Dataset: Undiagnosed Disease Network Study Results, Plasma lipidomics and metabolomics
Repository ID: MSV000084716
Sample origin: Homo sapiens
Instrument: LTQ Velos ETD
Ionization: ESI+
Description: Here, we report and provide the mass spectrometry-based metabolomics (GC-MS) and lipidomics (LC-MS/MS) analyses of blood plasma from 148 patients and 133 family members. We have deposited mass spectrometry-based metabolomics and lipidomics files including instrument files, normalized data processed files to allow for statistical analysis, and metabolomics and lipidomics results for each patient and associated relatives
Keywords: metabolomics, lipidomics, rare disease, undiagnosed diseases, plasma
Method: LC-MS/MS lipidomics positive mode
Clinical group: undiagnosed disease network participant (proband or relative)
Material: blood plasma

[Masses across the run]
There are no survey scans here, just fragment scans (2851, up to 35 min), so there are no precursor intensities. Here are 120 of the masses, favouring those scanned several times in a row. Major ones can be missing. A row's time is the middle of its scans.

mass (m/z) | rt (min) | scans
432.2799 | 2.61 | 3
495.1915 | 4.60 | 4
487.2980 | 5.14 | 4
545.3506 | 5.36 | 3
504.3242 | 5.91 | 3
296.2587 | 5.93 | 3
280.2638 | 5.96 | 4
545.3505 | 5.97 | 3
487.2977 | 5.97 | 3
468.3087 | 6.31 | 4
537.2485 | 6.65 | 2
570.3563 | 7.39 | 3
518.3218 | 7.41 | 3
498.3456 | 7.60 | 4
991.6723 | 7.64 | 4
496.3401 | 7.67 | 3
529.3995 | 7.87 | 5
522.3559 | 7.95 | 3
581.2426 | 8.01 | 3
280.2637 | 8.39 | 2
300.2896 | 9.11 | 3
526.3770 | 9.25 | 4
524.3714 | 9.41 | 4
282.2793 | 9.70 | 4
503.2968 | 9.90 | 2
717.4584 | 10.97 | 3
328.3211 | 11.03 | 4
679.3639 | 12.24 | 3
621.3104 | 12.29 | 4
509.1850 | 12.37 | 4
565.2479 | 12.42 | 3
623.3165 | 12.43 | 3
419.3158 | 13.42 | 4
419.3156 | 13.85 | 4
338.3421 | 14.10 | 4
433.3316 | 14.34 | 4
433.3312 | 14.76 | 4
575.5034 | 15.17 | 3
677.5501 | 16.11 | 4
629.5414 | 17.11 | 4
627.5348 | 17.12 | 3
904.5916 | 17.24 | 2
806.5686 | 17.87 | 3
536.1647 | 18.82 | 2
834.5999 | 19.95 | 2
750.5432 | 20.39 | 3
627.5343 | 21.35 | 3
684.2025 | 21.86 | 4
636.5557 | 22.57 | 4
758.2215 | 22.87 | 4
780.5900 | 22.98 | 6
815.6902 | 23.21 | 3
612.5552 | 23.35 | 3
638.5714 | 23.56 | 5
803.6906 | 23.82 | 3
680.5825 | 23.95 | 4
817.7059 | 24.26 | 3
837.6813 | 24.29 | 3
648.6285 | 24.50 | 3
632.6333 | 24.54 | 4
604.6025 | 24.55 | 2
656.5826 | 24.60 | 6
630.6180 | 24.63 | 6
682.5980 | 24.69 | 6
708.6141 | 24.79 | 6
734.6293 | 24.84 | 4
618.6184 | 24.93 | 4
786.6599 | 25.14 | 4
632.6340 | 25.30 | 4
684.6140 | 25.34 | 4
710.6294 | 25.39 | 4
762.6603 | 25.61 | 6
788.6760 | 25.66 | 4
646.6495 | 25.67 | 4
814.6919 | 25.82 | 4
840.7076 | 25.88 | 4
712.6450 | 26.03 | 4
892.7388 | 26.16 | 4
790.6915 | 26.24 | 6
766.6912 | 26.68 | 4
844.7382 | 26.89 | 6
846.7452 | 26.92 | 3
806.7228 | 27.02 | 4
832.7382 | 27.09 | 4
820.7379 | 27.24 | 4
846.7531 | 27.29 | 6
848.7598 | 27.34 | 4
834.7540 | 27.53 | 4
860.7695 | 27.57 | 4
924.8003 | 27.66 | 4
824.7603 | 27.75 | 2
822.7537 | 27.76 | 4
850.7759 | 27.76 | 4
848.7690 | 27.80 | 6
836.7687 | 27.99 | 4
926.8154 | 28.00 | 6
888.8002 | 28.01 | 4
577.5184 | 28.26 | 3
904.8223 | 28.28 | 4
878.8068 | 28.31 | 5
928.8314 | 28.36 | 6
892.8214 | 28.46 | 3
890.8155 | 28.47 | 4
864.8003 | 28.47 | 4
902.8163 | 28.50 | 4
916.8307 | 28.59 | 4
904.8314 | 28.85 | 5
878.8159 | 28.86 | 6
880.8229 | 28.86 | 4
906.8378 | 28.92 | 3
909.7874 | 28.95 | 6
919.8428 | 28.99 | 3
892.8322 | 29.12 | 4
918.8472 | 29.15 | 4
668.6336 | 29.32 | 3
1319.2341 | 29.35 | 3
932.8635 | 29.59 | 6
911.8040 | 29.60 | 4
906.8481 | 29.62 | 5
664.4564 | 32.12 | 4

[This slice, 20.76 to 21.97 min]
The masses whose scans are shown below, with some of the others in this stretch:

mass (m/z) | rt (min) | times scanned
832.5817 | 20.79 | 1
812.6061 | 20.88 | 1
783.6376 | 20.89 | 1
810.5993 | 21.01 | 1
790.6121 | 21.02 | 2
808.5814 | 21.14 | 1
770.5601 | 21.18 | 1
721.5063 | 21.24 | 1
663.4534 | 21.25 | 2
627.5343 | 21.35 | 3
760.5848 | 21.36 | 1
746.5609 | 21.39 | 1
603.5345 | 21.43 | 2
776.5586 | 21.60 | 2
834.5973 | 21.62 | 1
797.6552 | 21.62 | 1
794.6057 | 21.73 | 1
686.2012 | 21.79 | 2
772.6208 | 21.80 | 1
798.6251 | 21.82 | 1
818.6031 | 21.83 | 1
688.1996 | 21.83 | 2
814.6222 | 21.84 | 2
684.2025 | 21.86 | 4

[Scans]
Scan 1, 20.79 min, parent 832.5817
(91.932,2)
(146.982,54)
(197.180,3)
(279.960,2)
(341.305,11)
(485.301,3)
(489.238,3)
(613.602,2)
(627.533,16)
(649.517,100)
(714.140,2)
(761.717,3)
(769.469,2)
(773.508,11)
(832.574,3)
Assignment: A weak lead: PC 38:4, C46H84NO8P, [M+Na]+. (p = 0.50).
Peak assignments: 146.982 = C2H5NaO4P+; 341.305 = C21H41O3+; 773.508 = C43H75NaO8P+ (C3H9N lost); 832.574 = C46H84NNaO8P+ (precursor)

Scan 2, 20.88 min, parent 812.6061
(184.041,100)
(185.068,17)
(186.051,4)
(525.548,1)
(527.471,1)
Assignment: The ion is C46H85NO8P+. What was isolated is the M+2 isotope of that ion.

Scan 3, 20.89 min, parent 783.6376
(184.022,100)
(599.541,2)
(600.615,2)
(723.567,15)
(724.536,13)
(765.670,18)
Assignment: Ion formula probably C45H88N2O6P+. A better scan would help confirm this. Much of the strong signal is not assigned to this ion.

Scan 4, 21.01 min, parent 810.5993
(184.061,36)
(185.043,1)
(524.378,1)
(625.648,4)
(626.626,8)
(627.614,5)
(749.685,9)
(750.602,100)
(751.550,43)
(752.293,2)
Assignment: Ion formula probably C46H85NO8P+. A better scan would help confirm this.

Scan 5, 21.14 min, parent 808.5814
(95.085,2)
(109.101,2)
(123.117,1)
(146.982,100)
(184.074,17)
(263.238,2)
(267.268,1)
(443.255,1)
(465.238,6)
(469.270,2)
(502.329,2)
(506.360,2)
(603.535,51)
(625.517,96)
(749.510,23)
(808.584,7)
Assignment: Ion C44H84NNaO8P+, likely [M+Na]+ of C44H84NO8P; structure open. (p = 0.70). Class: Glycerophospholipids.
Peak assignments: 146.982 = C2H5NaO4P+; 465.238 = C23H39NaO6P+; 749.510 = C41H75NaO8P+ (C3H9N lost); 808.584 = C44H84NNaO8P+ (precursor)

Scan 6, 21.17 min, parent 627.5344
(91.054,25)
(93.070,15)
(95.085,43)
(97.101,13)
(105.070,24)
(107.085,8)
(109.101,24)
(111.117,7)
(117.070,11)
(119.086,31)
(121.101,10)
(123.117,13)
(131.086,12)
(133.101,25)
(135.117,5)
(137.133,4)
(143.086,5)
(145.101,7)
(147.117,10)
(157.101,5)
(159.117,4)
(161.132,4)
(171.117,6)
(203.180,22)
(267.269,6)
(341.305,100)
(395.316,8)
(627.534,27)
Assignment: Ion C41H71O4+, likely [M+H-H2O]+ of C41H72O5; structure open. (p = 0.95).
Peak assignments: 91.054 = C7H7+; 93.070 = C7H9+; 95.085 = C7H11+; 97.101 = C7H13+; 105.070 = C8H9+; 107.085 = C8H11+; 109.101 = C8H13+; 111.117 = C8H15+; 117.070 = C9H9+; 119.086 = C9H11+; 121.101 = C9H13+; 123.117 = C9H15+; 131.086 = C10H11+; 133.101 = C10H13+; 135.117 = C10H15+; 143.086 = C11H11+; 145.101 = C11H13+; 147.117 = C11H15+; 157.101 = C12H13+; 159.117 = C12H15+; 161.132 = C12H17+; 171.117 = C13H15+; 203.180 = C15H23+; 267.269 = C18H35O+; 341.305 = C21H41O3+; 395.316 = C24H43O4+; 627.534 = C41H71O4+ (precursor)

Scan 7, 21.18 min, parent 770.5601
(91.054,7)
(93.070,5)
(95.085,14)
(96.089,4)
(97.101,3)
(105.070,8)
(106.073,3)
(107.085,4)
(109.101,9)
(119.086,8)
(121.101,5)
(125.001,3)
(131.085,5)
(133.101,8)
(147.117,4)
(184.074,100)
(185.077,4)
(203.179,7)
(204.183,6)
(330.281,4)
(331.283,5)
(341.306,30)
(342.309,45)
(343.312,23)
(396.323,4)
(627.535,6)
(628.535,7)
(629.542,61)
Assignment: Neutral losses: C2H8NO4P to 629.542. Low-mass fragments fit 133.101 C10H13+, 119.086 C9H11+, 109.101 C8H13+, 105.070 C8H9+, 95.085 C7H11+, 91.054 C7H7+. Formula: undetermined. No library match.

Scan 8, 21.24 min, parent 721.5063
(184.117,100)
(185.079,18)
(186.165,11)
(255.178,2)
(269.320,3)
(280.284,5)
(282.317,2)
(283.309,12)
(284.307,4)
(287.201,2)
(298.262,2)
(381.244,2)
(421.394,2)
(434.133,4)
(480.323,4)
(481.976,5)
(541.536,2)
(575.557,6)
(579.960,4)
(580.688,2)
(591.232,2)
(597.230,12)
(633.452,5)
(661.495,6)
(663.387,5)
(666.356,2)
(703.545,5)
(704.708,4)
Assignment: Ion formula probably C38H73O12+. A better scan would help confirm this. Much of the strong signal is not assigned to this ion.

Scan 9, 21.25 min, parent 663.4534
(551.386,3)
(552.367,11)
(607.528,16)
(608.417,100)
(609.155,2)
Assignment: [M+H]+ of C42H63O4P, probably Tris(2,4-di-tert-butylphenyl)phosphate, CC(C)(C)c1ccc(OP(=O)(Oc2ccc(C(C)(C)C)cc2C(C)(C)C)Oc2ccc(C(C)(C)C)cc2C(C)(C)C)c(C(C)(C)C)c1. (p = 0.78). Class: Organic phosphoric acids and derivatives. A better scan would help confirm this.
Possible structures for C42H63O4P [M+H]+ (probability): Tris(2,4-di-tert-butylphenyl)phosphate, CC(C)(C)c1ccc(OP(=O)(Oc2ccc(C(C)(C)C)cc2C(C)(C)C)Oc2ccc(C(C)(C)C)cc2C(C)(C)C)c(C(C)(C)C)c1: 0.78; not listed: 0.22

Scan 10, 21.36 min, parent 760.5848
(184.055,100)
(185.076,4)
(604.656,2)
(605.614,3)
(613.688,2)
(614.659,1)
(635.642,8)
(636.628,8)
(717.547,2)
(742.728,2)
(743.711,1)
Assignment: Ion formula probably C42H83NO8P+. A better scan would help confirm this. Much of the strong signal is not assigned to this ion.

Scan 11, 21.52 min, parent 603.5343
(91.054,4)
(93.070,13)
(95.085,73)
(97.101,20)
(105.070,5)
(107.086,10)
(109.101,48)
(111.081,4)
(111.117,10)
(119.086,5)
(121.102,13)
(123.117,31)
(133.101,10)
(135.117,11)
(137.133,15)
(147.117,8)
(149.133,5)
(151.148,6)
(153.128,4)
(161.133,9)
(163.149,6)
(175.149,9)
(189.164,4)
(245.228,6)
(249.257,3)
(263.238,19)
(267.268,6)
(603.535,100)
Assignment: Ion C39H71O4+, likely [M+H-H2O]+ of C39H72O5; structure open. (p = 0.92). Class: Glycerolipids.
Peak assignments: 91.054 = C7H7+; 93.070 = C7H9+; 95.085 = C7H11+; 97.101 = C7H13+; 105.070 = C8H9+; 107.086 = C8H11+; 109.101 = C8H13+; 111.081 = C7H11O+; 111.117 = C8H15+; 119.086 = C9H11+; 121.102 = C9H13+; 123.117 = C9H15+; 133.101 = C10H13+; 135.117 = C10H15+; 137.133 = C10H17+; 147.117 = C11H15+; 149.133 = C11H17+; 151.148 = C11H19+; 153.128 = C10H17O+; 161.133 = C12H17+; 163.149 = C12H19+; 175.149 = C13H19+; 189.164 = C14H21+; 249.257 = C18H33+; 263.238 = C18H31O+; 267.268 = C18H35O+; 603.535 = C39H71O4+ (precursor)

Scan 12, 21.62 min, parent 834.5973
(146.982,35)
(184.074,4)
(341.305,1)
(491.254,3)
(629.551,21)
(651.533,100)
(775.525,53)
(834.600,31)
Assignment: Ion formula probably C46H86NNaO8P+. (p = 0.59). Class: Glycerophospholipids.
Peak assignments: 146.982 = C2H5NaO4P+; 629.551 = C41H73O4+; 775.525 = C43H77NaO8P+ (C3H9N lost); 834.600 = C46H86NNaO8P+ (precursor)

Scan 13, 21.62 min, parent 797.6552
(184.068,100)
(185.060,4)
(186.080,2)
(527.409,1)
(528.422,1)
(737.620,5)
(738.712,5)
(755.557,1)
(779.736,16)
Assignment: Ion formula probably C46H90N2O6P+. A better scan would help confirm this.

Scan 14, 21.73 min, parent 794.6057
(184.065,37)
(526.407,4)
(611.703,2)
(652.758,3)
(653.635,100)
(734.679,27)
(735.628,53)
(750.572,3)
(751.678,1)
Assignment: Ion formula probably C46H85NO7P+. A better scan would help confirm this.

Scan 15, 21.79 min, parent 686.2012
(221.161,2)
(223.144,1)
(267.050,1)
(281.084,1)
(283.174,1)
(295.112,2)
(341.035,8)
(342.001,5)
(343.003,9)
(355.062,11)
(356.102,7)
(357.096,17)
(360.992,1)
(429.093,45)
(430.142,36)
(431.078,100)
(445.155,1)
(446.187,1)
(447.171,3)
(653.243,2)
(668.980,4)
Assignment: Likely siloxane background ion. A better scan would help confirm this. (p = 0.93)

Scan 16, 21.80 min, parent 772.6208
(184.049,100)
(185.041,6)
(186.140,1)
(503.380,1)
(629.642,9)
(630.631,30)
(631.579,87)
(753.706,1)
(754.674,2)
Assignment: Ion formula probably C44H87NO7P+. (p = 0.74). Class: Glycerophospholipids.
Peak assignments: 631.579 = C38H80O4P+

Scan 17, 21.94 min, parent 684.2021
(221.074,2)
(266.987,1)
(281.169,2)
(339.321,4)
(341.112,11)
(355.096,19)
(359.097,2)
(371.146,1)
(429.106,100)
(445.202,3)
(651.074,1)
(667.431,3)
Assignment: Likely siloxane background ion. A better scan would help confirm this. (p = 0.93)

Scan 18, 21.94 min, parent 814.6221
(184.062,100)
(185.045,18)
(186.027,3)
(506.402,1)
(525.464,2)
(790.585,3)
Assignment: Ion formula probably C46H87NO8P+. What was isolated is the M+2 isotope of that ion.

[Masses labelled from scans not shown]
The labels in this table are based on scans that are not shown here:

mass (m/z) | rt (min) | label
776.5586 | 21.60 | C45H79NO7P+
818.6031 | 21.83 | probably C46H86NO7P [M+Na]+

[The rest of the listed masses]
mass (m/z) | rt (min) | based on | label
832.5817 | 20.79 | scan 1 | tentatively PC 38:4, C46H84NO8P [M+Na]+
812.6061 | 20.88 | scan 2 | perhaps an isotope peak of C46H85NO8P+
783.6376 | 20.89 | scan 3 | tentatively C45H88N2O6P+ (the spectrum may be mixed)
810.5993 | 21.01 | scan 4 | tentatively C46H85NO8P+
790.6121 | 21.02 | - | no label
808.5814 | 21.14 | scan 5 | probably C44H84NO8P [M+Na]+
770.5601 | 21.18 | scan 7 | no label
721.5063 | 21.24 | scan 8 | tentatively C38H73O12+ (the spectrum may be mixed)
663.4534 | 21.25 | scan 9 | likely Tris(2,4-di-tert-butylphenyl)phosphate, C42H63O4P [M+H]+, usually a lab contaminant
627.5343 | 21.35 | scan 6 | probably C41H72O5 [M+H-H2O]+
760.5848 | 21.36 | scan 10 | tentatively C42H83NO8P+ (the spectrum may be mixed)
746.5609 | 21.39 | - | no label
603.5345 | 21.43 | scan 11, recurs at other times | probably C39H72O5 [M+H-H2O]+ (perhaps background, or a peak's tail)
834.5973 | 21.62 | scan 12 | tentatively C46H86NNaO8P+
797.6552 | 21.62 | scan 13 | tentatively C46H90N2O6P+
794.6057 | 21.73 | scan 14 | tentatively C46H85NO7P+
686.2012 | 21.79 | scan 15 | probably a siloxane background ion
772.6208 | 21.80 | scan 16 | tentatively C44H87NO7P+
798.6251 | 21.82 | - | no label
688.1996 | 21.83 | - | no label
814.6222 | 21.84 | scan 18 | perhaps an isotope peak of C46H87NO8P+
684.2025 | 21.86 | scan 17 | probably a siloxane background ion